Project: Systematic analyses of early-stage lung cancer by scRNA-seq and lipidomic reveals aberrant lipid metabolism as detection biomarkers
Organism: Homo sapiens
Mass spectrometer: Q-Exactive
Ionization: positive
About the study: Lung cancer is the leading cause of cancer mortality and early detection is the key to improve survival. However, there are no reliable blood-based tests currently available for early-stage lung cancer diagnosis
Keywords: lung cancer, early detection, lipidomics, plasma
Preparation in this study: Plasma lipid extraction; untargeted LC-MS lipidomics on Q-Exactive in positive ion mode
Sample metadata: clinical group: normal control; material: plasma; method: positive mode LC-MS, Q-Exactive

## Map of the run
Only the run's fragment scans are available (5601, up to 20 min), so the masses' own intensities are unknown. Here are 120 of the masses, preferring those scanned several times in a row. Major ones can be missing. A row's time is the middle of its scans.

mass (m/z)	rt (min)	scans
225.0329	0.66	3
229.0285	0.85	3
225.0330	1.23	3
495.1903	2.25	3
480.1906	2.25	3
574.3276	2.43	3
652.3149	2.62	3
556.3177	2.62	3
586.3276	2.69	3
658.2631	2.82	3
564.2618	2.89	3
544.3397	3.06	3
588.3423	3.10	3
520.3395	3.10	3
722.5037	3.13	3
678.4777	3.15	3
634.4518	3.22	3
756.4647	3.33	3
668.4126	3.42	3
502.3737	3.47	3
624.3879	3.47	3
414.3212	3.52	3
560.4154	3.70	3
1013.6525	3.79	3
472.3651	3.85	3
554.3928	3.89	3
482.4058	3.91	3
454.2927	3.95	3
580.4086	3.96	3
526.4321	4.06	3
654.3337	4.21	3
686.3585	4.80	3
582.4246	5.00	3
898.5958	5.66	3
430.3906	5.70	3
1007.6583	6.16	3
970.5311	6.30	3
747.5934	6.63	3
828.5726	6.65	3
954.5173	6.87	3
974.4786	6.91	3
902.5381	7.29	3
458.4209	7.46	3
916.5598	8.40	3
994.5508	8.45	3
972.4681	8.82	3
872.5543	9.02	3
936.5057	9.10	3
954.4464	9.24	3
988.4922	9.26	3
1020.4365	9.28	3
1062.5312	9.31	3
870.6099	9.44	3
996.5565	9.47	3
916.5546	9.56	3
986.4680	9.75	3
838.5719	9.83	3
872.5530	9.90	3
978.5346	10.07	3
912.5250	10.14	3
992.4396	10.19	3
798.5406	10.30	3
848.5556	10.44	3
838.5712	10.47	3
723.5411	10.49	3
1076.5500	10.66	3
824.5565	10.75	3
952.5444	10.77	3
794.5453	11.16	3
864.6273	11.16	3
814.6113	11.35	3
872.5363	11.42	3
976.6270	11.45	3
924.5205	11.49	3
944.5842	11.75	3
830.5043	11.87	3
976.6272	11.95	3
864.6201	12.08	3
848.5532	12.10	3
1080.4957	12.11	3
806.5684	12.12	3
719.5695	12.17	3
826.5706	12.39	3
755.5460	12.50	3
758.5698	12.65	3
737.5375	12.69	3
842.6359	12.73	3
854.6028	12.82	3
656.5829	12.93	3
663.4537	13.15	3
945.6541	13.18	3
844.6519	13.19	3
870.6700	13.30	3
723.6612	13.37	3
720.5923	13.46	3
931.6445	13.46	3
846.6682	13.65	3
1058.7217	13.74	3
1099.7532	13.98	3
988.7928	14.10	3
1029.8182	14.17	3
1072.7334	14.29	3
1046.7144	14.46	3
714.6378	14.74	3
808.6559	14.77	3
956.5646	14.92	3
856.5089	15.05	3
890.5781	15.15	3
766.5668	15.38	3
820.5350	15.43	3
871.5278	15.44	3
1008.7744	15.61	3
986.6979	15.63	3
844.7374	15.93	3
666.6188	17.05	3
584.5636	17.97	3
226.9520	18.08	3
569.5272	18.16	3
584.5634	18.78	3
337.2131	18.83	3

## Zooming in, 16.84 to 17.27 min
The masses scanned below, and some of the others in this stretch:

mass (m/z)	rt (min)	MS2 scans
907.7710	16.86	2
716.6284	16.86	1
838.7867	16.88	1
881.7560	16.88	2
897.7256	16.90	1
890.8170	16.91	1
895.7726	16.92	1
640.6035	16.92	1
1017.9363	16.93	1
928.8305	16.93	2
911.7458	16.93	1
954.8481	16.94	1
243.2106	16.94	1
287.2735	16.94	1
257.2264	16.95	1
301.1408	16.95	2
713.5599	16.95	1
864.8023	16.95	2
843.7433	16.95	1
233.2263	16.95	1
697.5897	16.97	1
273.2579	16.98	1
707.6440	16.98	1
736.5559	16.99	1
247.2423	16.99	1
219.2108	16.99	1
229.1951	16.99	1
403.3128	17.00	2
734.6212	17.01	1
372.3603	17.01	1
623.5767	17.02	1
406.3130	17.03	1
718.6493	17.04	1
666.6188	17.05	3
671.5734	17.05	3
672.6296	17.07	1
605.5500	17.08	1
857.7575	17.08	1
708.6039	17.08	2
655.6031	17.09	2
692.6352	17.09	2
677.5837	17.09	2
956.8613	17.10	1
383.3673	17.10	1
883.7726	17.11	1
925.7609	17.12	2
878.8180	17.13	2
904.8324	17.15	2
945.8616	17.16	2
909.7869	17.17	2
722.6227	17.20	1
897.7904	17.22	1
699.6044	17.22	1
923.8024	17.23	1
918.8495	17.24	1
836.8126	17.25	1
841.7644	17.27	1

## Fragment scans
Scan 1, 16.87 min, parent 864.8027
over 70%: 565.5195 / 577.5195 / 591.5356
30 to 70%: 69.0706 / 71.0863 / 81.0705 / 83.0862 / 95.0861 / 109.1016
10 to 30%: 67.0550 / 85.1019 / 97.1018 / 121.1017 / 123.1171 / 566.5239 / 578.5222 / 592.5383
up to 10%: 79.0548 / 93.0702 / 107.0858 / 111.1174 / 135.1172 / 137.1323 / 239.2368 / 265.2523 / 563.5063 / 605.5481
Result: triacylglycerol; TG 51:1; C54H102O6; [M+NH4]+.
Peak formulas, by exact mass: 67.0550 = C5H7+; 69.0706 = C5H9+; 71.0863 = C5H11+; 79.0548 = C6H7+; 81.0705 = C6H9+; 83.0862 = C6H11+; 85.1019 = C6H13+; 93.0702 = C7H9+; 95.0861 = C7H11+; 97.1018 = C7H13+; 107.0858 = C8H11+; 109.1016 = C8H13+; 111.1174 = C8H15+; 121.1017 = C9H13+; 123.1171 = C9H15+; 135.1172 = C10H15+; 137.1323 = C10H17+; 239.2368 = C16H31O+; 265.2523 = C18H33O+; 563.5063 = C36H67O4+; 565.5195 = C36H69O4+; 577.5195 = C37H69O4+; 591.5356 = C38H71O4+

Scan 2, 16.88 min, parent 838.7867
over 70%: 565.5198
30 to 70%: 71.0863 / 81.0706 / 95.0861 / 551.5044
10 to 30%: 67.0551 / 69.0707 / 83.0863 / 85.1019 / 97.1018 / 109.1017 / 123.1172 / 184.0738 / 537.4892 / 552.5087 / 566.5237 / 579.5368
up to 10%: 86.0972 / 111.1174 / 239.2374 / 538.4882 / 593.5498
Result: Lipid: TG 49:0 (C52H100O6, [M+NH4]+).
Peak formulas, by exact mass: 67.0551 = C5H7+; 69.0707 = C5H9+; 71.0863 = C5H11+; 81.0706 = C6H9+; 83.0863 = C6H11+; 85.1019 = C6H13+; 95.0861 = C7H11+; 97.1018 = C7H13+; 109.1017 = C8H13+; 111.1174 = C8H15+; 123.1172 = C9H15+; 239.2374 = C16H31O+; 537.4892 = C34H65O4+; 538.4882 = C33H64NO4+; 551.5044 = C35H67O4+; 565.5198 = C36H69O4+; 579.5368 = C37H71O4+; 593.5498 = C38H73O4+

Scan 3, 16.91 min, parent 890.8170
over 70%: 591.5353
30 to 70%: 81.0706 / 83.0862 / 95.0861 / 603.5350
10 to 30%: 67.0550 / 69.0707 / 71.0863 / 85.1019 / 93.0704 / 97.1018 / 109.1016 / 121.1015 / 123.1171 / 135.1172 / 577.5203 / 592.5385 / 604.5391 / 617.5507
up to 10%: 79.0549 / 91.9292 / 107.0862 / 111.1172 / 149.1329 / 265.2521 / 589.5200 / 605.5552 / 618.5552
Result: Level 3: TG 53:2 | C56H104O6 | [M+NH4]+.
Peak formulas, by exact mass: 67.0550 = C5H7+; 69.0707 = C5H9+; 71.0863 = C5H11+; 79.0549 = C6H7+; 81.0706 = C6H9+; 83.0862 = C6H11+; 85.1019 = C6H13+; 93.0704 = C7H9+; 95.0861 = C7H11+; 97.1018 = C7H13+; 107.0862 = C8H11+; 109.1016 = C8H13+; 111.1172 = C8H15+; 121.1015 = C9H13+; 123.1171 = C9H15+; 135.1172 = C10H15+; 149.1329 = C11H17+; 265.2521 = C18H33O+; 577.5203 = C37H69O4+; 589.5200 = C38H69O4+; 591.5353 = C38H71O4+; 603.5350 = C39H71O4+; 605.5552 = C39H73O4+; 617.5507 = C40H73O4+

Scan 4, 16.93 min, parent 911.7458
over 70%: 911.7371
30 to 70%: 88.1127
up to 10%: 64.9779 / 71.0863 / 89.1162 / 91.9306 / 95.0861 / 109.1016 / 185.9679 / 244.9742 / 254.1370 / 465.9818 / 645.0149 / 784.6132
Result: Comes out with scan 3, and the two masses fit one molecule, C56H104O6, as [M+NH4]+ there and [M+K]+ here. From this scan alone: By mass alone: 109.1016 C8H13+, 95.0861 C7H11+, 88.1127 C5H14N+, 71.0863 C5H11+.

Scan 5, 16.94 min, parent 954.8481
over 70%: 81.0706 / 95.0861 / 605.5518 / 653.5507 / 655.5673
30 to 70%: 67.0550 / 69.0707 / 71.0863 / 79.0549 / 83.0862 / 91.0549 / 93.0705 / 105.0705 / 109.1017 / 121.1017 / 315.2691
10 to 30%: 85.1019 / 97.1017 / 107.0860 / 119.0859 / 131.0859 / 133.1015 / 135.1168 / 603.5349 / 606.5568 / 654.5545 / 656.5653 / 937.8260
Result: The ion is C61H112NO6+. Estimated probability 0.99.
Peak formulas, by exact mass: 67.0550 = C5H7+; 69.0707 = C5H9+; 71.0863 = C5H11+; 79.0549 = C6H7+; 81.0706 = C6H9+; 83.0862 = C6H11+; 85.1019 = C6H13+; 91.0549 = C7H7+; 93.0705 = C7H9+; 95.0861 = C7H11+; 97.1017 = C7H13+; 105.0705 = C8H9+; 107.0860 = C8H11+; 109.1017 = C8H13+; 119.0859 = C9H11+; 121.1017 = C9H13+; 131.0859 = C10H11+; 133.1015 = C10H13+; 135.1168 = C10H15+; 315.2691 = C22H35O+; 603.5349 = C39H71O4+; 605.5518 = C39H73O4+; 653.5507 = C43H73O4+; 655.5673 = C43H75O4+; 656.5653 = C42H74NO4+; 937.8260 = C61H109O6+

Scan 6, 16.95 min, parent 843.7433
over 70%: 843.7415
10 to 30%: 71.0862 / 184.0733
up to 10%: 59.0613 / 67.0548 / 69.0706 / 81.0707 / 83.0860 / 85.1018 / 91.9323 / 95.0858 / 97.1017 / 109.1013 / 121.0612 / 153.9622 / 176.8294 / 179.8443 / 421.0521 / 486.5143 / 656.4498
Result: Comes out with scan 2, and together they fit one molecule, C52H100O6, as [M+NH4]+ there and [M+Na]+ here. Without that clue: By mass alone: 109.1013 C8H13+, 97.1017 C7H13+, 95.0858 C7H11+, 85.1018 C6H13+, 83.0860 C6H11+, 81.0707 C6H9+, 71.0862 C5H11+, 69.0706 C5H9+, 67.0548 C5H7+, 59.0613 C2H7N2+.

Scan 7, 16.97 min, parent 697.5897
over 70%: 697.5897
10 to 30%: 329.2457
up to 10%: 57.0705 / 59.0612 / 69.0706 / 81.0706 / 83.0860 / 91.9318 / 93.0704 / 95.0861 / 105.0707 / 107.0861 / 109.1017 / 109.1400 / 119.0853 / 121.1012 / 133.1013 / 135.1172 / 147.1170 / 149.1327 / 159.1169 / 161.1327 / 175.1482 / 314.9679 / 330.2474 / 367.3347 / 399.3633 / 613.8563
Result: Likely formula C47H78O2 ([M+Na]+, ion C47H78NaO2+). Estimated probability 0.93.
Peak formulas, by exact mass: 57.0705 = C4H9+; 69.0706 = C5H9+; 81.0706 = C6H9+; 83.0860 = C6H11+; 93.0704 = C7H9+; 95.0861 = C7H11+; 105.0707 = C8H9+; 107.0861 = C8H11+; 109.1017 = C8H13+; 119.0853 = C9H11+; 121.1012 = C9H13+; 133.1013 = C10H13+; 135.1172 = C10H15+; 147.1170 = C11H15+; 149.1327 = C11H17+; 159.1169 = C12H15+; 161.1327 = C12H17+; 175.1482 = C13H19+; 329.2457 = C20H34NaO2+; 697.5897 = precursor

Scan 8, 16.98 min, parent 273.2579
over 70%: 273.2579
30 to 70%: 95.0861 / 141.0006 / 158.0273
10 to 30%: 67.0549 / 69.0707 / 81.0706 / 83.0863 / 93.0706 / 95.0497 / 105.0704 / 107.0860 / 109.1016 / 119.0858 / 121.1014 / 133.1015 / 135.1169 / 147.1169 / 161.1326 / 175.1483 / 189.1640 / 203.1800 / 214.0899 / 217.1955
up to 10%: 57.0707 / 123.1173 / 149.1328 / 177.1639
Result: Tentative composition C20H33+. Estimated probability 0.74.
Peak formulas, by exact mass: 57.0707 = C4H9+; 67.0549 = C5H7+; 69.0707 = C5H9+; 81.0706 = C6H9+; 83.0863 = C6H11+; 93.0706 = C7H9+; 95.0861 = C7H11+; 105.0704 = C8H9+; 107.0860 = C8H11+; 109.1016 = C8H13+; 119.0858 = C9H11+; 121.1014 = C9H13+; 123.1173 = C9H15+; 133.1015 = C10H13+; 135.1169 = C10H15+; 147.1169 = C11H15+; 149.1328 = C11H17+; 161.1326 = C12H17+; 175.1483 = C13H19+; 177.1639 = C13H21+; 189.1640 = C14H21+; 203.1800 = C15H23+; 217.1955 = C16H25+; 273.2579 = precursor

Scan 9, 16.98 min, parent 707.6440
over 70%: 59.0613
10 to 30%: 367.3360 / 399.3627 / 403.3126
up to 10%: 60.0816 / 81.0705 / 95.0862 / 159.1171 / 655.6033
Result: By mass alone: 159.1171 C12H15+, 95.0862 C7H11+, 59.0613 C2H7N2+. Ranked ion formulas (unconfirmed): C47H83N2O2+, score 0.24.

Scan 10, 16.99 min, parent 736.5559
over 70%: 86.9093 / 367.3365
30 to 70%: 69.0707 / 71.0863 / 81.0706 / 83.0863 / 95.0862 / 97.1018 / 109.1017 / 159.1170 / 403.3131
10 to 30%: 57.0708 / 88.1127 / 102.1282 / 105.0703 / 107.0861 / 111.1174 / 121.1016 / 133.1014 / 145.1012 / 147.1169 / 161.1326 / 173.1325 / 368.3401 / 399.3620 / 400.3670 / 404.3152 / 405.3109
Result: By mass alone: 133.1014 C10H13+, 121.1016 C9H13+, 111.1174 C8H15+, 109.1017 C8H13+, 107.0861 C8H11+, 105.0703 C8H9+, 102.1282 C6H16N+, 97.1018 C7H13+, 95.0862 C7H11+, 88.1127 C5H14N+, 83.0863 C6H11+, 81.0706 C6H9+, 71.0863 C5H11+, 69.0707 C5H9+, 57.0708 C4H9+.

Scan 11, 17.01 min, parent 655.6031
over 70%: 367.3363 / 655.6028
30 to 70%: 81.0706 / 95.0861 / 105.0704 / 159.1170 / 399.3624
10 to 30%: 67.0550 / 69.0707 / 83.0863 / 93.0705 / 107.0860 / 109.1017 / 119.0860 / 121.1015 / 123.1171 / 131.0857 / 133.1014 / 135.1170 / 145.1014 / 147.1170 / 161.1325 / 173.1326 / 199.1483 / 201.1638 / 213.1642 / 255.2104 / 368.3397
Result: Likely formula C44H78O3 ([M+H]+, ion C44H79O3+). Estimated probability 0.88.
Peak formulas, by exact mass: 67.0550 = C5H7+; 69.0707 = C5H9+; 81.0706 = C6H9+; 83.0863 = C6H11+; 93.0705 = C7H9+; 95.0861 = C7H11+; 105.0704 = C8H9+; 107.0860 = C8H11+; 109.1017 = C8H13+; 119.0860 = C9H11+; 121.1015 = C9H13+; 123.1171 = C9H15+; 131.0857 = C10H11+; 133.1014 = C10H13+; 135.1170 = C10H15+; 145.1014 = C11H13+; 147.1170 = C11H15+; 159.1170 = C12H15+; 161.1325 = C12H17+; 173.1326 = C13H17+; 199.1483 = C15H19+; 201.1638 = C15H21+; 213.1642 = C16H21+; 255.2104 = C19H27+; 367.3363 = C27H43+; 399.3624 = C28H47O+; 655.6028 = precursor

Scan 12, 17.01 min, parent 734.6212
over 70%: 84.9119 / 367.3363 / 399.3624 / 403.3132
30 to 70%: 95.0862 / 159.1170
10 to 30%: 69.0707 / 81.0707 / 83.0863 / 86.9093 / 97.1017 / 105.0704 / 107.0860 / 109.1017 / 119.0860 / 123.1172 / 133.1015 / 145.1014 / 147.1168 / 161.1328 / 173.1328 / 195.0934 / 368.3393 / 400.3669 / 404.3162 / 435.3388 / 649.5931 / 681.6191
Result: By mass alone: 161.1328 C12H17+, 145.1014 C11H13+, 133.1015 C10H13+, 123.1172 C9H15+, 119.0860 C9H11+, 109.1017 C8H13+, 107.0860 C8H11+, 105.0704 C8H9+, 97.1017 C7H13+, 95.0862 C7H11+, 83.0863 C6H11+, 81.0707 C6H9+, 69.0707 C5H9+.

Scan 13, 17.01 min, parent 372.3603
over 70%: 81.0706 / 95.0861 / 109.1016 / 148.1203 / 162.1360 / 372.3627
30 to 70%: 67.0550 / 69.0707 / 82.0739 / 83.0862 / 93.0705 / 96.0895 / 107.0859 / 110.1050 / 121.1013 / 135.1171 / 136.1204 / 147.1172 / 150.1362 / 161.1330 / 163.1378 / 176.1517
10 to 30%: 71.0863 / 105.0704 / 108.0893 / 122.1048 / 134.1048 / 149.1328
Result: By mass alone: 161.1330 C12H17+, 149.1328 C11H17+, 147.1172 C11H15+, 135.1171 C10H15+, 121.1013 C9H13+, 109.1016 C8H13+, 107.0859 C8H11+, 105.0704 C8H9+, 95.0861 C7H11+, 93.0705 C7H9+, 83.0862 C6H11+, 81.0706 C6H9+, 71.0863 C5H11+, 69.0707 C5H9+, 67.0550 C5H7+.

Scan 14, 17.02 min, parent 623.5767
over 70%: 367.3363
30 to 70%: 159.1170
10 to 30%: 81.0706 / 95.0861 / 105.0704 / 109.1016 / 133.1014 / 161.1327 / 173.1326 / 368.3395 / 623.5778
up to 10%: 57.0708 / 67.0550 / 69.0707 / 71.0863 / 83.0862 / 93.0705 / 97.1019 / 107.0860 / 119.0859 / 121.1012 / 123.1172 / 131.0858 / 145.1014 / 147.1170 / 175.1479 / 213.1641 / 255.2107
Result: Tentative composition C43H75O2+. Estimated probability 0.76.
Ranked candidates: CCCCCCCCCCCCCCCC(=O)OC1CCC2(C)C(=CC=C3C2CCC2(C)C3CCC2C(C)CCCC(C)C)C1 as [M+H]+ (17%); CCCCCCCCCCCCCCCC(=O)OC1CCC2(C)C3CCC4(C)C(C(C)CCCC(C)C)CCC4C3CC3OC32C1 as [M+H-H2O]+ (4%); none of these (79%)
Peak formulas, by exact mass: 57.0708 = C4H9+; 67.0550 = C5H7+; 69.0707 = C5H9+; 71.0863 = C5H11+; 81.0706 = C6H9+; 83.0862 = C6H11+; 93.0705 = C7H9+; 95.0861 = C7H11+; 97.1019 = C7H13+; 105.0704 = C8H9+; 107.0860 = C8H11+; 109.1016 = C8H13+; 119.0859 = C9H11+; 121.1012 = C9H13+; 123.1172 = C9H15+; 131.0858 = C10H11+; 133.1014 = C10H13+; 145.1014 = C11H13+; 147.1170 = C11H15+; 159.1170 = C12H15+; 161.1327 = C12H17+; 173.1326 = C13H17+; 175.1479 = C13H19+; 213.1641 = C16H21+; 255.2107 = C19H27+; 367.3363 = C27H43+; 623.5778 = precursor

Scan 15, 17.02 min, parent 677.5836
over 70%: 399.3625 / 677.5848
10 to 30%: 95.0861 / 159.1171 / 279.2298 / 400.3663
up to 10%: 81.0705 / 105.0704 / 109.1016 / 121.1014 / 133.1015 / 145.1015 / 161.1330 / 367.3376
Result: Elutes with scan 11, and together they fit one molecule, C44H78O3, as [M+H]+ there and [M+Na]+ here. The ion is then C44H78NaO3+.
Peak formulas, by exact mass: 81.0705 = C6H9+; 95.0861 = C7H11+; 105.0704 = C8H9+; 109.1016 = C8H13+; 121.1014 = C9H13+; 133.1015 = C10H13+; 145.1015 = C11H13+; 159.1171 = C12H15+; 161.1330 = C12H17+; 279.2298 = C16H32NaO2+; 677.5848 = precursor

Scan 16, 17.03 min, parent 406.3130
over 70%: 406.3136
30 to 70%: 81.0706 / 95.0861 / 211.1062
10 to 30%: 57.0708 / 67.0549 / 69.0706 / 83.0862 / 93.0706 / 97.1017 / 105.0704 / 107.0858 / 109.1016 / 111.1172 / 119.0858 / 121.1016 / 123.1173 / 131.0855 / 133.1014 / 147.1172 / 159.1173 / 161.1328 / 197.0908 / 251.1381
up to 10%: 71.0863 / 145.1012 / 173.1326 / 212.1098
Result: By mass alone: 161.1328 C12H17+, 159.1173 C12H15+, 147.1172 C11H15+, 133.1014 C10H13+, 123.1173 C9H15+, 121.1016 C9H13+, 119.0858 C9H11+, 111.1172 C8H15+, 109.1016 C8H13+, 107.0858 C8H11+, 105.0704 C8H9+, 97.1017 C7H13+, 95.0861 C7H11+, 93.0706 C7H9+, 83.0862 C6H11+, 81.0706 C6H9+, 71.0863 C5H11+, 69.0706 C5H9+, 67.0549 C5H7+, 57.0708 C4H9+.

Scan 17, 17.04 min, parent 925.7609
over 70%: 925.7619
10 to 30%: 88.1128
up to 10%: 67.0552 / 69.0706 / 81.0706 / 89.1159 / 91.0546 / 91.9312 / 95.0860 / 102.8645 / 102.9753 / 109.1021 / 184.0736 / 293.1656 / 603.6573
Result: By mass alone: 109.1021 C8H13+, 95.0860 C7H11+, 91.0546 C7H7+, 88.1128 C5H14N+, 81.0706 C6H9+, 69.0706 C5H9+, 67.0552 C5H7+.

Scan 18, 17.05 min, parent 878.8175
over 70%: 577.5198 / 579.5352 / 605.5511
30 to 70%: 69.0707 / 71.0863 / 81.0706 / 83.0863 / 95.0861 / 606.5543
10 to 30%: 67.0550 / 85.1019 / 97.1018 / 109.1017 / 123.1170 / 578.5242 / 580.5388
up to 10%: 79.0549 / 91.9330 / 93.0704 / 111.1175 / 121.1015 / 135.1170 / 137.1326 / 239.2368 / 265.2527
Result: triacylglycerol; TG 52:1; C55H104O6; [M+NH4]+.
Peak formulas, by exact mass: 67.0550 = C5H7+; 69.0707 = C5H9+; 71.0863 = C5H11+; 79.0549 = C6H7+; 81.0706 = C6H9+; 83.0863 = C6H11+; 85.1019 = C6H13+; 93.0704 = C7H9+; 95.0861 = C7H11+; 97.1018 = C7H13+; 109.1017 = C8H13+; 111.1175 = C8H15+; 121.1015 = C9H13+; 123.1170 = C9H15+; 135.1170 = C10H15+; 137.1326 = C10H17+; 239.2368 = C16H31O+; 265.2527 = C18H33O+; 577.5198 = C37H69O4+; 579.5352 = C37H71O4+; 605.5511 = C39H73O4+

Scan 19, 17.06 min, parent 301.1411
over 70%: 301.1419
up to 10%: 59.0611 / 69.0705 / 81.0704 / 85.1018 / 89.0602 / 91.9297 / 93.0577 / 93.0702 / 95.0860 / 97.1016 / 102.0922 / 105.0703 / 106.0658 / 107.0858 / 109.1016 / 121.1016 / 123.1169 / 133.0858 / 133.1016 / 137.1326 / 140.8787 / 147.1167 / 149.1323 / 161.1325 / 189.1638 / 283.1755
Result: Tentative composition C16H22NaO4+. Estimated probability 0.53.
Peak formulas, by exact mass: 69.0705 = C5H9+; 81.0704 = C6H9+; 85.1018 = C6H13+; 93.0702 = C7H9+; 95.0860 = C7H11+; 97.1016 = C7H13+; 105.0703 = C8H9+; 107.0858 = C8H11+; 109.1016 = C8H13+; 121.1016 = C9H13+; 123.1169 = C9H15+; 133.1016 = C10H13+; 137.1326 = C10H17+; 147.1167 = C11H15+; 149.1323 = C11H17+; 161.1325 = C12H17+; 189.1638 = C14H21+; 301.1419 = precursor

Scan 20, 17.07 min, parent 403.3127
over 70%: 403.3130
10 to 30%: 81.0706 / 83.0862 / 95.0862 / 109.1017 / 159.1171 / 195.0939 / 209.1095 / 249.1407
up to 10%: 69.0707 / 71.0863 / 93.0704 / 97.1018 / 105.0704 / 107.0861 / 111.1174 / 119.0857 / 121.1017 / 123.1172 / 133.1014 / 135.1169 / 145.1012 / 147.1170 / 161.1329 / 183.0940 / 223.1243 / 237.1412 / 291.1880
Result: By mass alone: 161.1329 C12H17+, 159.1171 C12H15+, 133.1014 C10H13+, 123.1172 C9H15+, 121.1017 C9H13+, 119.0857 C9H11+, 111.1174 C8H15+, 109.1017 C8H13+, 107.0861 C8H11+, 105.0704 C8H9+, 97.1018 C7H13+, 95.0862 C7H11+, 93.0704 C7H9+, 83.0862 C6H11+, 81.0706 C6H9+, 71.0863 C5H11+, 69.0707 C5H9+. Ranked ion formulas (unconfirmed): C28H39N2+, score 0.10.

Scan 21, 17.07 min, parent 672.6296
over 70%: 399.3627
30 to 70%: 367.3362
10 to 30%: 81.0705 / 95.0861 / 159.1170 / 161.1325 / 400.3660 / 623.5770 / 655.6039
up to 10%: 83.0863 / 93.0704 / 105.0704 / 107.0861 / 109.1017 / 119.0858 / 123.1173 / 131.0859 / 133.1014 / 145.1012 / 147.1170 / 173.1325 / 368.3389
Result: Comes out with scan 11, and the two masses fit one molecule, C44H78O3, as [M+H]+ there and [M+NH4]+ here. The ion is then C44H82NO3+.
Peak formulas, by exact mass: 81.0705 = C6H9+; 83.0863 = C6H11+; 93.0704 = C7H9+; 95.0861 = C7H11+; 105.0704 = C8H9+; 107.0861 = C8H11+; 109.1017 = C8H13+; 119.0858 = C9H11+; 123.1173 = C9H15+; 131.0859 = C10H11+; 133.1014 = C10H13+; 145.1012 = C11H13+; 147.1170 = C11H15+; 159.1170 = C12H15+; 161.1325 = C12H17+; 173.1325 = C13H17+; 367.3362 = C27H43+; 399.3627 = C28H47O+; 623.5770 = C43H75O2+; 655.6039 = C44H79O3+

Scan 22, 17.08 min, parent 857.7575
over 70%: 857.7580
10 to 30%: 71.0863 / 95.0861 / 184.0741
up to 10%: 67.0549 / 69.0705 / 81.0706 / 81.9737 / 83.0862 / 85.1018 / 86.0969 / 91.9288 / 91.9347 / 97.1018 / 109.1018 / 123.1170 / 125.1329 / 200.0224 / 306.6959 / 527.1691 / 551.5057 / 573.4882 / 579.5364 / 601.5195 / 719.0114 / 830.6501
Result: By mass alone: 125.1329 C9H17+, 123.1170 C9H15+, 109.1018 C8H13+, 97.1018 C7H13+, 95.0861 C7H11+, 86.0969 C5H12N+, 85.1018 C6H13+, 83.0862 C6H11+, 81.0706 C6H9+, 71.0863 C5H11+, 69.0705 C5H9+, 67.0549 C5H7+.

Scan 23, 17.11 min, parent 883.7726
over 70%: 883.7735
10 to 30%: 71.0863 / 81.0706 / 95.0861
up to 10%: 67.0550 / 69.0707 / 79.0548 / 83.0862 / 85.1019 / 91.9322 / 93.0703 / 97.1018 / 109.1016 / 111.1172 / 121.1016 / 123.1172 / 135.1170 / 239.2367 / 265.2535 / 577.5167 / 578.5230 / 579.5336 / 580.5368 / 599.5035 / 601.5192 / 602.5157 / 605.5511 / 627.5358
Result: Elutes with scan 18, and the two masses fit one molecule, C55H104O6, as [M+NH4]+ there and [M+Na]+ here. So this ion is probably C55H104NaO6+.
Peak formulas, by exact mass: 67.0550 = C5H7+; 69.0707 = C5H9+; 71.0863 = C5H11+; 79.0548 = C6H7+; 81.0706 = C6H9+; 83.0862 = C6H11+; 85.1019 = C6H13+; 93.0703 = C7H9+; 95.0861 = C7H11+; 97.1018 = C7H13+; 109.1016 = C8H13+; 111.1172 = C8H15+; 121.1016 = C9H13+; 123.1172 = C9H15+; 135.1170 = C10H15+; 239.2367 = C16H31O+; 577.5167 = C35H70NaO4+; 599.5035 = C37H68NaO4+; 627.5358 = C39H72NaO4+; 883.7735 = precursor

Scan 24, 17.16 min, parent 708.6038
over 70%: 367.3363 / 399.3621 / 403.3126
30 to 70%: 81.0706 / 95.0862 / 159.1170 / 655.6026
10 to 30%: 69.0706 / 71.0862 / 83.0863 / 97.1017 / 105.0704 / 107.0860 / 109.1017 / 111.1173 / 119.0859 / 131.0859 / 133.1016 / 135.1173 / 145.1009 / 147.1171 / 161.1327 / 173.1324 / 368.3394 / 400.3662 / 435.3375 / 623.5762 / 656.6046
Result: Tentative composition C44H83ClNO3+. Estimated probability 0.86.
Peak formulas, by exact mass: 69.0706 = C5H9+; 71.0862 = C5H11+; 81.0706 = C6H9+; 83.0863 = C6H11+; 95.0862 = C7H11+; 97.1017 = C7H13+; 105.0704 = C8H9+; 107.0860 = C8H11+; 109.1017 = C8H13+; 111.1173 = C8H15+; 119.0859 = C9H11+; 131.0859 = C10H11+; 133.1016 = C10H13+; 135.1173 = C10H15+; 145.1009 = C11H13+; 147.1171 = C11H15+; 159.1170 = C12H15+; 161.1327 = C12H17+; 173.1324 = C13H17+; 367.3363 = C27H43+

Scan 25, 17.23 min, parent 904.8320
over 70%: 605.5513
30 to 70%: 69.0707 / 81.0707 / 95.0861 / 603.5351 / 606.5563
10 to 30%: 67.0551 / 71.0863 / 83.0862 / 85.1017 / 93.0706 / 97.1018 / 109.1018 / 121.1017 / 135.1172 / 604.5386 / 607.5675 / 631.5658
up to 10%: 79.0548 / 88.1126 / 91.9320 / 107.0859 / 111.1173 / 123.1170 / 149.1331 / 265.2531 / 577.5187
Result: Lipid: TG 54:2 (C57H106O6, [M+NH4]+).
Peak formulas, by exact mass: 67.0551 = C5H7+; 69.0707 = C5H9+; 71.0863 = C5H11+; 79.0548 = C6H7+; 81.0707 = C6H9+; 83.0862 = C6H11+; 85.1017 = C6H13+; 88.1126 = C5H14N+; 93.0706 = C7H9+; 95.0861 = C7H11+; 97.1018 = C7H13+; 107.0859 = C8H11+; 109.1018 = C8H13+; 111.1173 = C8H15+; 121.1017 = C9H13+; 123.1170 = C9H15+; 135.1172 = C10H15+; 149.1331 = C11H17+; 265.2531 = C18H33O+; 577.5187 = C37H69O4+; 603.5351 = C39H71O4+; 605.5513 = C39H73O4+; 607.5675 = C39H75O4+; 631.5658 = C41H75O4+

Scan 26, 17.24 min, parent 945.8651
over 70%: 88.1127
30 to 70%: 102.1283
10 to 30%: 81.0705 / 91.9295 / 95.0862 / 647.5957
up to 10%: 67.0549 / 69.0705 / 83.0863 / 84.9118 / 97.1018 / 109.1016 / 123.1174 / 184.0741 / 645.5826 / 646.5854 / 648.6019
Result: The ion is C60H114NO6+. The selected precursor is its M+1 isotope peak. Estimated probability 0.95.

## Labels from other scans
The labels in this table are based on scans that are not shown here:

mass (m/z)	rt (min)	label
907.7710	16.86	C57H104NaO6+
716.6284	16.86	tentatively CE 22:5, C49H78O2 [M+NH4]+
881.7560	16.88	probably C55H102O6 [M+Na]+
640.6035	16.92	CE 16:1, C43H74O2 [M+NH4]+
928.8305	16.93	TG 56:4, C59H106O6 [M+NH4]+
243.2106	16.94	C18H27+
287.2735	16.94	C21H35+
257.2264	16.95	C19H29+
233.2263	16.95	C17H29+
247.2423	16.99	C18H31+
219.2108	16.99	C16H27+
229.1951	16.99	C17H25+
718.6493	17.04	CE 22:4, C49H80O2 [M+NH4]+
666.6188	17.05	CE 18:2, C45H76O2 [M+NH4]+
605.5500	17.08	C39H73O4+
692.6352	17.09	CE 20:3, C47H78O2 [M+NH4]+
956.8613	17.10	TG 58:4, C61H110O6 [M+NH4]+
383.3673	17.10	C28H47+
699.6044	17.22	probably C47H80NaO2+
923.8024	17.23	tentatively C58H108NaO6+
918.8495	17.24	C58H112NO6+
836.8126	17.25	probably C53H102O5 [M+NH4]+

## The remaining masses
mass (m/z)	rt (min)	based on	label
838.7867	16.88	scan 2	TG 49:0, C52H100O6 [M+NH4]+
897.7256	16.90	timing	probably [M+K]+ of the molecule that gives 881.7560 (C55H102O6)
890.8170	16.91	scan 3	TG 53:2, C56H104O6 [M+NH4]+
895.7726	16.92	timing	probably [M+Na]+ of the molecule that gives 890.8170 (TG 53:2)
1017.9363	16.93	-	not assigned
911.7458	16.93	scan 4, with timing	probably [M+K]+ of the molecule that gives 890.8170 (TG 53:2)
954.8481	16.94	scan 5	C61H112NO6+
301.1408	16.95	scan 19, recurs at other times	tentatively C16H22NaO4+ (perhaps background, or a peak's tail)
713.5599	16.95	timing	probably [M+K]+ of the molecule that gives 697.5897 (C47H78O2)
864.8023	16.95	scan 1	TG 51:1, C54H102O6 [M+NH4]+
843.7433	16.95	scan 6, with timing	probably [M+Na]+ of the molecule that gives 838.7867 (TG 49:0)
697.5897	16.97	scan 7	probably C47H78O2 [M+Na]+
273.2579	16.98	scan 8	tentatively C20H33+
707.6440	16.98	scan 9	not assigned
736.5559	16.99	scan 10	not assigned
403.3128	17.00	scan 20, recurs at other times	not assigned (perhaps background, or a peak's tail)
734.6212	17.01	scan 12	not assigned
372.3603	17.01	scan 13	not assigned
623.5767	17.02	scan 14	tentatively C43H75O2+
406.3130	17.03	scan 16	not assigned
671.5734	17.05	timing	probably [M+Na]+ of the molecule that gives 666.6188 (CE 18:2)
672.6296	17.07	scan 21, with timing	probably [M+NH4]+ of the molecule that gives 655.6031 (C44H78O3)
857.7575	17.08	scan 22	not assigned
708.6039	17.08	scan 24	tentatively C44H83ClNO3+
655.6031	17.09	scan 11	probably C44H78O3 [M+H]+
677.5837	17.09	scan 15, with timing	probably [M+Na]+ of the molecule that gives 655.6031 (C44H78O3)
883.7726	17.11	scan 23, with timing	probably [M+Na]+ of the molecule that gives 878.8180 (TG 52:1)
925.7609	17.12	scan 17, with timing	probably [M+K]+ of the molecule that gives 904.8324 (TG 54:2)
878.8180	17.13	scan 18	TG 52:1, C55H104O6 [M+NH4]+
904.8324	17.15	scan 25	TG 54:2, C57H106O6 [M+NH4]+
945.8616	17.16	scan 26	perhaps an isotope peak of C60H114NO6+
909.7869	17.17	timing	probably [M+Na]+ of the molecule that gives 904.8324 (TG 54:2)
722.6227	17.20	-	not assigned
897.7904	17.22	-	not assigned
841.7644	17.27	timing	probably [M+Na]+ of the molecule that gives 836.8126 (C53H102O5)

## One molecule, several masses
- At 16.88 min, 2 masses probably come from one molecule, TG 49:0 (C52H100O6): 838.7867 [M+NH4]+ and 843.7433 [M+Na]+.
- At 16.88 min, 2 masses probably come from one molecule, C55H102O6: 881.7560 [M+Na]+ and 897.7256 [M+K]+.
- At 16.91 min, 3 masses probably come from one molecule, TG 53:2 (C56H104O6): 890.8170 [M+NH4]+, 895.7726 [M+Na]+ and 911.7458 [M+K]+.
- At 16.97 min, 2 masses probably come from one molecule, C47H78O2: 697.5897 [M+Na]+ and 713.5599 [M+K]+.
- At 17.05 min, 2 masses probably come from one molecule, CE 18:2 (C45H76O2): 666.6188 [M+NH4]+ and 671.5734 [M+Na]+.
- At 17.09 min, 3 masses probably come from one molecule, C44H78O3: 655.6031 [M+H]+, 677.5837 [M+Na]+ and 672.6296 [M+NH4]+.
- At 17.13 min, 2 masses probably come from one molecule, TG 52:1 (C55H104O6): 878.8180 [M+NH4]+ and 883.7726 [M+Na]+.
- At 17.15 min, 3 masses probably come from one molecule, TG 54:2 (C57H106O6): 904.8324 [M+NH4]+, 909.7869 [M+Na]+ and 925.7609 [M+K]+.
- At 17.25 min, 2 masses probably come from one molecule, C53H102O5: 836.8126 [M+NH4]+ and 841.7644 [M+Na]+.